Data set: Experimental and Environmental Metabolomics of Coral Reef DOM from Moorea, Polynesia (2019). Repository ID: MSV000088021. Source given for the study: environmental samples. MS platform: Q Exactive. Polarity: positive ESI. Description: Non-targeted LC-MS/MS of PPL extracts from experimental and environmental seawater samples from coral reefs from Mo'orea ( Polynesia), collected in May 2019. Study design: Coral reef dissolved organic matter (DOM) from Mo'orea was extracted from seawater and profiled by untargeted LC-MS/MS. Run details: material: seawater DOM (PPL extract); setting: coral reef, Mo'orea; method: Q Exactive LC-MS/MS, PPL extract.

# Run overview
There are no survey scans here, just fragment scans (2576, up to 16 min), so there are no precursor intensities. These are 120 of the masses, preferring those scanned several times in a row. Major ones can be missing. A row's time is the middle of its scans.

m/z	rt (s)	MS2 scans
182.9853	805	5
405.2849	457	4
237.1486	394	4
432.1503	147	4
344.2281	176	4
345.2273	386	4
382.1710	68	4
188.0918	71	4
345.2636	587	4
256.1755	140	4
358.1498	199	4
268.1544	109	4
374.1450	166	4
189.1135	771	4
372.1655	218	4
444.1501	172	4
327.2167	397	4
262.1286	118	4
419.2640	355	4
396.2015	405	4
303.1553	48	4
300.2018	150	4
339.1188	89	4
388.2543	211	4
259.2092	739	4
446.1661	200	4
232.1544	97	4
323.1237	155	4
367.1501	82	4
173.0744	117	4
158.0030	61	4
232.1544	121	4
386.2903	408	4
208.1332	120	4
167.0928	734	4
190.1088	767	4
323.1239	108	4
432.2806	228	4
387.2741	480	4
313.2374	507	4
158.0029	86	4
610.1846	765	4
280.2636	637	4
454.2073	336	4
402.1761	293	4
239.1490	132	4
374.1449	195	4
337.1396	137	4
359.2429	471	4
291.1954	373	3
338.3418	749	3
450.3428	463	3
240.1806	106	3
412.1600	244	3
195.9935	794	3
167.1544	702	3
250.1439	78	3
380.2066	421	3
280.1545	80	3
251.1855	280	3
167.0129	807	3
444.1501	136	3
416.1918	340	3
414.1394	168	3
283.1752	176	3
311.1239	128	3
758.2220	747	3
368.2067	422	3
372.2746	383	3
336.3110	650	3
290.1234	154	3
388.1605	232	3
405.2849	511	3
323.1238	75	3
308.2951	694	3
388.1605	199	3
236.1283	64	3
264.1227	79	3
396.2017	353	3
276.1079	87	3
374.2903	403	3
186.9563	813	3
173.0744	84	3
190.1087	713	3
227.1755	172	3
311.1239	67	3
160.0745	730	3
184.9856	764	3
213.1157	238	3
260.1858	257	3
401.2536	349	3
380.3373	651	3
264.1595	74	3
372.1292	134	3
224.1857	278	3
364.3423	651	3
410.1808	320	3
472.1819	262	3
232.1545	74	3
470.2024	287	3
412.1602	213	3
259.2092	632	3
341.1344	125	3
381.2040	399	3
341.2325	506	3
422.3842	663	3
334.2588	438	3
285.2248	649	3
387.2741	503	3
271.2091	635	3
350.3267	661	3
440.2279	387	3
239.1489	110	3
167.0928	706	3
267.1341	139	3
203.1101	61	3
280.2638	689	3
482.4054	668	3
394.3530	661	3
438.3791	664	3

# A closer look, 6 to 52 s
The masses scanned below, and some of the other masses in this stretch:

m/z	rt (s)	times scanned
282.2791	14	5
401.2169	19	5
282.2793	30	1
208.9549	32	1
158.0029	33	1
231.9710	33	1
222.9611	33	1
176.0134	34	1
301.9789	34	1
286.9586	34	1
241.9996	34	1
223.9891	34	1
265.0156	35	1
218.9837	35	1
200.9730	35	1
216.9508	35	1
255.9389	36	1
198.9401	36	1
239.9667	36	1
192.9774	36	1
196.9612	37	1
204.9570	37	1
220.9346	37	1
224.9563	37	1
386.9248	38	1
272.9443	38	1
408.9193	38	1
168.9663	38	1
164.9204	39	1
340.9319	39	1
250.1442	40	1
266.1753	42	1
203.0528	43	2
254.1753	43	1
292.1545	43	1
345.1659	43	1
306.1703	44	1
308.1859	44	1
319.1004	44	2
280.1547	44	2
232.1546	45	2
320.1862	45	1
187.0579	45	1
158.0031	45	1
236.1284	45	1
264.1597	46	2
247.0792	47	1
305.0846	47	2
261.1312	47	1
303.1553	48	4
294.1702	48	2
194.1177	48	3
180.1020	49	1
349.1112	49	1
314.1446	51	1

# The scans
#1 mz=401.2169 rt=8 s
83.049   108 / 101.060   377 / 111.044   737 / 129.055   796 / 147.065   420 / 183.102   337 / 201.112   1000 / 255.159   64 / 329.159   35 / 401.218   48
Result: The ion is C20H33O8+. Confidence 1.00. Likely class: Carboxylic acids and derivatives.
Assigned peaks:
  401.218 = C20H33O8+ (precursor)
  255.159 = C14H23O4+
  201.112 = C10H17O4+
  183.102 = C10H15O3+
  147.065 = C6H11O4+
  129.055 = C6H9O3+
  111.044 = C6H7O2+
  101.060 = C5H9O2+
  83.049 = C5H7O+

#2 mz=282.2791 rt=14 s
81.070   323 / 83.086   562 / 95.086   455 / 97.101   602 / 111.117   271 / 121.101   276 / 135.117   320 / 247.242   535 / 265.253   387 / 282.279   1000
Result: A weak lead: FA 18:1 amide, C18H35NO, [M+H]+. Confidence 0.64.
Assigned peaks:
  282.279 = C18H36NO+ (precursor)
  265.253 = C18H33O+ (loss of NH3)
  247.242 = C18H31+ (loss of H2O + NH3)
  135.117 = C10H15+
  121.101 = C9H13+
  111.117 = C8H15+
  97.101 = C7H13+
  95.086 = C7H11+
  83.086 = C6H11+
  81.070 = C6H9+

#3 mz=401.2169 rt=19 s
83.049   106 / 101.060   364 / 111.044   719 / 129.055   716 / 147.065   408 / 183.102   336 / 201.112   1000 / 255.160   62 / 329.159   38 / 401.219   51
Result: The ion is C20H33O8+. Confidence 1.00.
Assigned peaks:
  401.219 = C20H33O8+ (precursor)
  255.160 = C14H23O4+
  201.112 = C10H17O4+
  183.102 = C10H15O3+
  147.065 = C6H11O4+
  129.055 = C6H9O3+
  111.044 = C6H7O2+
  101.060 = C5H9O2+
  83.049 = C5H7O+

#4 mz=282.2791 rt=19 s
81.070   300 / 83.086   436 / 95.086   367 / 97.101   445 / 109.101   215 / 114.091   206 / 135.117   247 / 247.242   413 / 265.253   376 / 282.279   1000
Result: FA 18:1 amide, C18H35NO, [M+H]+ (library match).
Assigned peaks:
  282.279 = C18H36NO+ (precursor)
  265.253 = C18H33O+ (loss of NH3)
  247.242 = C18H31+ (loss of H2O + NH3)
  135.117 = C10H15+
  114.091 = C6H12NO+
  109.101 = C8H13+
  97.101 = C7H13+
  95.086 = C7H11+
  83.086 = C6H11+
  81.070 = C6H9+

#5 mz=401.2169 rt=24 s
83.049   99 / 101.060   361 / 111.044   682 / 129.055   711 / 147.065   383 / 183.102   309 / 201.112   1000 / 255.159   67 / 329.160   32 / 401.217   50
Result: The ion is C20H33O8+. Confidence 1.00.
Assigned peaks:
  401.217 = C20H33O8+ (precursor)
  255.159 = C14H23O4+
  201.112 = C10H17O4+
  183.102 = C10H15O3+
  147.065 = C6H11O4+
  129.055 = C6H9O3+
  111.044 = C6H7O2+
  101.060 = C5H9O2+
  83.049 = C5H7O+

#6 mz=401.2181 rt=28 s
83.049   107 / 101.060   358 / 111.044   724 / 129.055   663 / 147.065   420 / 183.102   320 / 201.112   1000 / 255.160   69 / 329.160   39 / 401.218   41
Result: The ion is C20H33O8+. Confidence 1.00.
Assigned peaks:
  401.218 = C20H33O8+ (precursor)
  201.112 = C10H17O4+
  183.102 = C10H15O3+
  147.065 = C6H11O4+
  129.055 = C6H9O3+
  111.044 = C6H7O2+
  101.060 = C5H9O2+
  83.049 = C5H7O+

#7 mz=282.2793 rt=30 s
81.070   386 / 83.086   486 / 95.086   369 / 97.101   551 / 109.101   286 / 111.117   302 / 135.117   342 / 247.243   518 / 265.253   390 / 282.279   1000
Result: A weak lead: FA 18:1 amide, C18H35NO, [M+H]+. Confidence 0.63.
Assigned peaks:
  282.279 = C18H36NO+ (precursor)
  265.253 = C18H33O+ (loss of NH3)
  247.243 = C18H31+ (loss of H2O + NH3)
  135.117 = C10H15+
  111.117 = C8H15+
  109.101 = C8H13+
  97.101 = C7H13+
  95.086 = C7H11+
  83.086 = C6H11+
  81.070 = C6H9+

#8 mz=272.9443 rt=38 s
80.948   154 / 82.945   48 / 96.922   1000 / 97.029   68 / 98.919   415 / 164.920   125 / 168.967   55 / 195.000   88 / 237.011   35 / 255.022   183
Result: Likely inorganic or metal-containing ion. A better scan would help confirm this. Confidence 0.78.

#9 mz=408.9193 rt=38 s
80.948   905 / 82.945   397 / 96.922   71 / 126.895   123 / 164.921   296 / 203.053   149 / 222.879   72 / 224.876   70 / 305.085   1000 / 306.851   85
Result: Likely inorganic or metal-containing ion. Confidence 0.80.

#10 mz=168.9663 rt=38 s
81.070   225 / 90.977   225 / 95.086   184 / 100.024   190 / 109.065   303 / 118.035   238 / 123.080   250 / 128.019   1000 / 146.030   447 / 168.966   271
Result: No annotation.

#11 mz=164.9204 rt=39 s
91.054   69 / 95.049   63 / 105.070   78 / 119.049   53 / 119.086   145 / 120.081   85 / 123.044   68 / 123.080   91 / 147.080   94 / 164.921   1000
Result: No annotation.

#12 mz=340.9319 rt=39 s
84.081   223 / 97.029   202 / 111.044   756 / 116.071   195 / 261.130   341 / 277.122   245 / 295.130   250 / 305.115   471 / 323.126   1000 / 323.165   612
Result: Likely inorganic or metal-containing ion. A better scan would help confirm this. Confidence 0.78.

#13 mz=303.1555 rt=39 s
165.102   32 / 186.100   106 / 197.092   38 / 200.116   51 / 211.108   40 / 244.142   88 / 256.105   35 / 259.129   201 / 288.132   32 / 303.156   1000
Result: Ion C13H23N2O6+, likely [M+H]+ of C13H22N2O6; structure open. Confidence 0.97.
Assigned peaks:
  303.156 = C13H23N2O6+ (precursor)
  288.132 = C12H20N2O6+•
  259.129 = C11H19N2O5+ (loss of C2H4O)
  256.105 = C11H16N2O5+•
  211.108 = C10H15N2O3+ (loss of C3H8O3)
  197.092 = C9H13N2O3+
  165.102 = C9H13N2O+
Possible structures for C13H22N2O6 [M+H]+ (probability):
  CN=C1CC(O)(CO)CC(NC(C(=O)O)C(C)O)=C1OC: 0.38
  COC1=C(NCC(C)O)CC(O)(CO)CC1=NCC(=O)O: 0.14
  Palythinol, COC1=C(NC(C)CO)CC(O)(CO)CC1=NCC(=O)O: 0.10
  other: 0.38

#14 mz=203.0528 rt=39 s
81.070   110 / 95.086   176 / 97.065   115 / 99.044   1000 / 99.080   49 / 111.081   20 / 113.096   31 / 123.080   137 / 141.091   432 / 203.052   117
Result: Tentative composition C6H12NaO6+. A better scan would help confirm this. Confidence 0.74.
Assigned peaks:
  203.052 = C6H12NaO6+ (precursor)
  99.044 = C5H7O2+

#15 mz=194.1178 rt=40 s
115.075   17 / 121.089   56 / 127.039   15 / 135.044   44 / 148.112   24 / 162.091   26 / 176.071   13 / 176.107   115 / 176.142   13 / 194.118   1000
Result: The ion is C11H16NO2+. Confidence 1.00.
Assigned peaks:
  194.118 = C11H16NO2+ (precursor)
  176.107 = C11H14NO+ (loss of H2O)
  162.091 = C10H12NO+ (loss of CH4O)
  148.112 = C10H14N+ (loss of CH2O2)
  135.044 = C8H7O2+ (loss of C3H9N)
  121.089 = C8H11N+•
  115.075 = C6H11O2+ (loss of C5H5N)

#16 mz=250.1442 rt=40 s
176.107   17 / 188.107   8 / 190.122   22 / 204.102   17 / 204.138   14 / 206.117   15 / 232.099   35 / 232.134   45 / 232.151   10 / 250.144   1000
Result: The ion is C14H20NO3+. Confidence 0.95.
Assigned peaks:
  250.144 = C14H20NO3+ (precursor)
  232.134 = C14H18NO2+ (loss of H2O)
  206.117 = C12H16NO2+ (loss of C2H4O)
  204.138 = C13H18NO+ (loss of CH2O2)
  204.102 = C12H14NO2+ (loss of C2H6O)
  190.122 = C12H16NO+ (loss of C2H4O2)
  188.107 = C12H14NO+ (loss of C2H6O2)
  176.107 = C11H14NO+ (loss of C3H6O2)

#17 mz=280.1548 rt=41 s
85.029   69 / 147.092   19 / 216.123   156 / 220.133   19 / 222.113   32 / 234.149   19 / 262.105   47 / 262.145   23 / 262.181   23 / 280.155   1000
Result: The ion is C15H22NO4+. Confidence 0.92.
Assigned peaks:
  280.155 = C15H22NO4+ (precursor)
  262.145 = C15H20NO3+ (loss of H2O)
  234.149 = C14H20NO2+ (loss of CH2O2)
  222.113 = C12H16NO3+ (loss of C3H6O)
  220.133 = C13H18NO2+ (loss of C2H4O2)
  216.123 = C10H18NO4+ (loss of C5H4)
  85.029 = C4H5O2+

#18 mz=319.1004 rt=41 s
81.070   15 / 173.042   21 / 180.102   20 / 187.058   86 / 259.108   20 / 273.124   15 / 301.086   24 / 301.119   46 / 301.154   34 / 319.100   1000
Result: Ion C11H20NaO9+, likely [M+Na]+ of C11H20O9; structure open.

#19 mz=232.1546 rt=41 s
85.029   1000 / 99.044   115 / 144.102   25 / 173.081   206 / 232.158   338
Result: The ion is C11H22NO4+. Confidence 1.00.
Assigned peaks:
  173.081 = C8H13O4+ (loss of C3H9N)
  99.044 = C5H7O2+
  85.029 = C4H5O2+

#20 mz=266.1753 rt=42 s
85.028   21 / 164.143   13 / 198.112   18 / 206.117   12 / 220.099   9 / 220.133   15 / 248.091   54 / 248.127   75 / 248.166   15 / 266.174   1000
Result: The ion is C15H24NO3+. A better scan would help confirm this.

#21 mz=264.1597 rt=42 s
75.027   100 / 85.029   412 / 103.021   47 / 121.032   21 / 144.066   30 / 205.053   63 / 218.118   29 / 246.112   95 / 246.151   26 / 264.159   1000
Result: The ion is C15H22NO3+. Confidence 0.91.
Assigned peaks:
  264.159 = C15H22NO3+ (precursor)
  218.118 = C13H16NO2+ (loss of C2H6O)
  144.066 = C6H10NO3+
  85.029 = C4H5O2+

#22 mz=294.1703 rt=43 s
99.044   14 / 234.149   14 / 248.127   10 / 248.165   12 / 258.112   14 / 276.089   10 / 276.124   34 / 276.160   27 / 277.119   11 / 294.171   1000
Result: The ion is C16H24NO4+. A better scan would help confirm this. Confidence 0.97.
Assigned peaks:
  294.171 = C16H24NO4+ (precursor)
  276.160 = C16H22NO3+ (loss of H2O)
  248.165 = C15H22NO2+ (loss of CH2O2)
  234.149 = C14H20NO2+ (loss of C2H4O2)
  99.044 = C5H7O2+

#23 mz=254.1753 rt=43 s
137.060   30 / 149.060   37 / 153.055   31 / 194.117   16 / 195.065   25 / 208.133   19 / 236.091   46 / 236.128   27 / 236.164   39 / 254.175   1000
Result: The ion is C14H24NO3+. This ion alone may not settle the call.

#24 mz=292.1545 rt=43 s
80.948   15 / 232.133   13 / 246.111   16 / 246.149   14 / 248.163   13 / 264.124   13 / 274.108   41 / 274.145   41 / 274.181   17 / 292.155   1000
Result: The ion is C16H22NO4+. Confidence 0.97.
Assigned peaks:
  292.155 = C16H22NO4+ (precursor)
  264.124 = C14H18NO4+ (loss of C2H4)
  246.149 = C15H20NO2+ (loss of CH2O2)
  232.133 = C14H18NO2+ (loss of C2H4O2)

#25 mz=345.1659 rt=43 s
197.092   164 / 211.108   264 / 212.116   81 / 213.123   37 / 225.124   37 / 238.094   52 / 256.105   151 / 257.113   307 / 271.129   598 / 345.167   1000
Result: Ion C15H25N2O7+, likely [M+H]+ of C15H24N2O7; structure open. Confidence 0.84.
Assigned peaks:
  345.167 = C15H25N2O7+ (precursor)
  271.129 = C12H19N2O5+ (loss of C3H6O2)
  257.113 = C11H17N2O5+ (loss of C4H8O2)
  256.105 = C11H16N2O5+•
  225.124 = C11H17N2O3+
  213.123 = C10H17N2O3+
  212.116 = C10H16N2O3+•
  211.108 = C10H15N2O3+
  197.092 = C9H13N2O3+

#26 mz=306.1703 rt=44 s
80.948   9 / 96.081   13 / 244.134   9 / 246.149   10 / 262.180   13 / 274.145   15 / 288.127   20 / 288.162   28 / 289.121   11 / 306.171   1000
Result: The ion is C17H24NO4+. A better scan would help confirm this.

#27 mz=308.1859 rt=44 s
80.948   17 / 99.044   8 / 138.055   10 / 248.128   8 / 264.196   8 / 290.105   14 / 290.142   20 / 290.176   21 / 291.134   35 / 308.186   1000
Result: The ion is C17H26NO4+. A better scan would help confirm this. Confidence 0.94.
Assigned peaks:
  308.186 = C17H26NO4+ (precursor)
  290.176 = C17H24NO3+ (loss of H2O)
  264.196 = C16H26NO2+ (loss of CO2)
  248.128 = C14H18NO3+ (loss of C3H8O)
  138.055 = C7H8NO2+
  99.044 = C5H7O2+

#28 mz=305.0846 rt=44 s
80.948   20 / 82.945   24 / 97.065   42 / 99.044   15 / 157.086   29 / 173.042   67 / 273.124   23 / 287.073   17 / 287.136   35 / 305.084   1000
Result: Ion C10H18NaO9+, likely [M+Na]+ of C10H18O9; structure open. This ion alone may not settle the call. Confidence 0.75.
Assigned peaks:
  305.084 = C10H18NaO9+ (precursor)
  173.042 = C5H10NaO5+
  157.086 = C8H13O3+
  99.044 = C5H7O2+
  97.065 = C6H9O+

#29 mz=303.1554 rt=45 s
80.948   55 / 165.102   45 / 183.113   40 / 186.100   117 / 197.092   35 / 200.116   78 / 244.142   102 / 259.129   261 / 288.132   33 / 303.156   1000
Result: Ion C13H23N2O6+, likely [M+H]+ of C13H22N2O6; structure open. Confidence 0.99. Likely class: Carboxylic acids and derivatives.
Assigned peaks:
  303.156 = C13H23N2O6+ (precursor)
  288.132 = C12H20N2O6+•
  259.129 = C11H19N2O5+ (loss of C2H4O)
  197.092 = C9H13N2O3+
  183.113 = C9H15N2O2+
  165.102 = C9H13N2O+
Possible structures for C13H22N2O6 [M+H]+ (probability):
  CN=C1CC(O)(CO)CC(NC(C(=O)O)C(C)O)=C1OC: 0.39
  COC1=C(NCC(C)O)CC(O)(CO)CC1=NCC(=O)O: 0.14
  Palythinol, COC1=C(NC(C)CO)CC(O)(CO)CC1=NCC(=O)O: 0.10
  other: 0.37

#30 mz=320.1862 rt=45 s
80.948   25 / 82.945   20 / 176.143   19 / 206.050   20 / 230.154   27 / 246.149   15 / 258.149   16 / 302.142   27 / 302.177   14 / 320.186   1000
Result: Tentative composition C18H26NO4+. A better scan would help confirm this. Confidence 0.83.
Assigned peaks:
  320.186 = C18H26NO4+ (precursor)
  258.149 = C16H20NO2+ (loss of C2H6O2)
  246.149 = C15H20NO2+ (loss of C3H6O2)
  230.154 = C15H20NO+ (loss of C3H6O3)
  176.143 = C12H18N+

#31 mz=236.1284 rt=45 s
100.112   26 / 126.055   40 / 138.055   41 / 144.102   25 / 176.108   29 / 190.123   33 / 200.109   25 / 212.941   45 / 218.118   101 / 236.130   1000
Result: The ion is C13H18NO3+. Confidence 0.91.
Assigned peaks:
  236.130 = C13H18NO3+ (precursor)
  218.118 = C13H16NO2+ (loss of H2O)
  190.123 = C12H16NO+ (loss of CH2O2)
  144.102 = C7H14NO2+ (loss of C6H4O)
  138.055 = C7H8NO2+ (loss of C6H10O)
  126.055 = C6H8NO2+
  100.112 = C6H14N+
Possible structures for C13H17NO3 [M+H]+ (probability):
  Virosine B, O=C1C=C2CC3C(O)CC2(O1)C1CCCCN31: 0.14
  other: 0.86

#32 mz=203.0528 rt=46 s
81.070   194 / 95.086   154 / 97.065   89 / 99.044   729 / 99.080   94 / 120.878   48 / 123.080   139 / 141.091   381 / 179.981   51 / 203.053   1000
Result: Tentative composition C6H12NaO6+. A better scan would help confirm this. Confidence 0.74.
Assigned peaks:
  203.053 = C6H12NaO6+ (precursor)
  99.044 = C5H7O2+

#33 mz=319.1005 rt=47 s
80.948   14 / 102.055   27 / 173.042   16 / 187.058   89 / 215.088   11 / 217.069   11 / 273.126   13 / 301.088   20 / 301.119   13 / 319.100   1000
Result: Ion C11H20NaO9+, likely [M+Na]+ of C11H20O9; structure open. Confidence 0.73.
Assigned peaks:
  319.100 = C11H20NaO9+ (precursor)
  217.069 = C7H14NaO6+
  215.088 = C8H16NaO5+
  187.058 = C6H12NaO5+
  173.042 = C5H10NaO5+

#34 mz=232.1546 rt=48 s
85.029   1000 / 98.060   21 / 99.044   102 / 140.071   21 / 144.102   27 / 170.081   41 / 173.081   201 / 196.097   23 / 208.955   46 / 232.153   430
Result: Level 3: CAR 4:0 | C11H21NO4 | [M+H]+.
Assigned peaks:
  232.153 = C11H22NO4+ (precursor)
  173.081 = C8H13O4+ (loss of C3H9N)
  170.081 = C8H12NO3+
  99.044 = C5H7O2+
  85.029 = C4H5O2+

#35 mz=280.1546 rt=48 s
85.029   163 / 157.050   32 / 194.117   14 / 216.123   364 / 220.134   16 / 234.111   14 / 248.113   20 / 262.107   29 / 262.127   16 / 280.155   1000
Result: The ion is C15H22NO4+. Confidence 0.92.
Assigned peaks:
  280.155 = C15H22NO4+ (precursor)
  220.134 = C13H18NO2+ (loss of C2H4O2)
  216.123 = C10H18NO4+ (loss of C5H4)
  157.050 = C7H9O4+
  85.029 = C4H5O2+

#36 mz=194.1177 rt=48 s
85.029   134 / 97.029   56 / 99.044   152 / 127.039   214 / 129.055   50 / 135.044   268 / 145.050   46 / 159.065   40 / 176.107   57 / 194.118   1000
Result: Precursor loses H2O to 176.107, C3H9N to 135.044. Low-mass fragments fit 99.044 C5H7O2+, 97.029 C5H5O2+, 85.029 C4H5O2+.

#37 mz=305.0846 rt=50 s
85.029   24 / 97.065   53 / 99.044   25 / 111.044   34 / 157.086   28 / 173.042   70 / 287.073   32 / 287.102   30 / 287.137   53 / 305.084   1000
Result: Ion C10H18NaO9+, likely [M+Na]+ of C10H18O9; structure open. This ion alone may not settle the call. Confidence 0.77.
Assigned peaks:
  305.084 = C10H18NaO9+ (precursor)
  173.042 = C5H10NaO5+
  157.086 = C8H13O3+
  111.044 = C6H7O2+
  99.044 = C5H7O2+
  97.065 = C6H9O+
  85.029 = C4H5O2+

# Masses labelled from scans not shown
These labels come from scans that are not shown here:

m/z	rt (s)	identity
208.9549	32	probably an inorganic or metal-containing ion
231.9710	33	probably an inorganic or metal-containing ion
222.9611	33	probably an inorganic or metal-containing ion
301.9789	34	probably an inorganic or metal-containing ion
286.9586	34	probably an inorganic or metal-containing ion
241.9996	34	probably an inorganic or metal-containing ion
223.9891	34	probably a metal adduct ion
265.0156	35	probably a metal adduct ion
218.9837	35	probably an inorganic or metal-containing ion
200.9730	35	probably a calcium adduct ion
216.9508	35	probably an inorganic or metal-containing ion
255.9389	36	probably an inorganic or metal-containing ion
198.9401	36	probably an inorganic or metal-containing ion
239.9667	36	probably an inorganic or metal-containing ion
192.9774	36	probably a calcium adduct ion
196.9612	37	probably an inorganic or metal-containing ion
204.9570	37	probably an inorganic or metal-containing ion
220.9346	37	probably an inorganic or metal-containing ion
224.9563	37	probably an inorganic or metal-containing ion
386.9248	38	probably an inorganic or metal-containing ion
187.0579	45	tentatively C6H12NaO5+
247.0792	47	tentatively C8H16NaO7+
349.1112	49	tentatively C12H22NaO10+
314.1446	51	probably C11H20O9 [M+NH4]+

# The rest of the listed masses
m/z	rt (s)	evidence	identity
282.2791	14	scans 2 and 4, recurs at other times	putatively FA 18:1 amide, C18H35NO [M+H]+, usually a lab contaminant (perhaps background, or a peak's tail)
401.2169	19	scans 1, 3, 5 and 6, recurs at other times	C20H33O8+ (perhaps background, or a peak's tail)
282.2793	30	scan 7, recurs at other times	tentatively FA 18:1 amide, C18H35NO [M+H]+, usually a lab contaminant (perhaps background, or a peak's tail)
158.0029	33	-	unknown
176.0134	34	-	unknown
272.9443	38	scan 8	probably an inorganic or metal-containing ion
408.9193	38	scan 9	probably an inorganic or metal-containing ion
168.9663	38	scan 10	unknown
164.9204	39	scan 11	unknown
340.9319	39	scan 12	probably an inorganic or metal-containing ion
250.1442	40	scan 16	C14H20NO3+
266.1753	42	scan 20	probably C15H24NO3+
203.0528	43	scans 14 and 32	tentatively C6H12NaO6+
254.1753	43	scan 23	probably C14H24NO3+
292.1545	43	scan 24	C16H22NO4+
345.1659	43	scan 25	probably C15H24N2O7 [M+H]+
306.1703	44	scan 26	probably C17H24NO4+
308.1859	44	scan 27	probably C17H26NO4+
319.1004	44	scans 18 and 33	probably C11H20O9 [M+Na]+
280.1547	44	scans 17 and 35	C15H22NO4+
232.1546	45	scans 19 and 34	CAR 4:0, C11H21NO4 [M+H]+
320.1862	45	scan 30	tentatively C18H26NO4+
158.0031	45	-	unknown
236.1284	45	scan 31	C13H18NO3+
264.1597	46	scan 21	C15H22NO3+
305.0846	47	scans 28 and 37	probably C10H18O9 [M+Na]+
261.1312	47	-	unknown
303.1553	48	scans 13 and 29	probably C13H22N2O6 [M+H]+
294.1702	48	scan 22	probably C16H24NO4+
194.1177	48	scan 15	C11H16NO2+
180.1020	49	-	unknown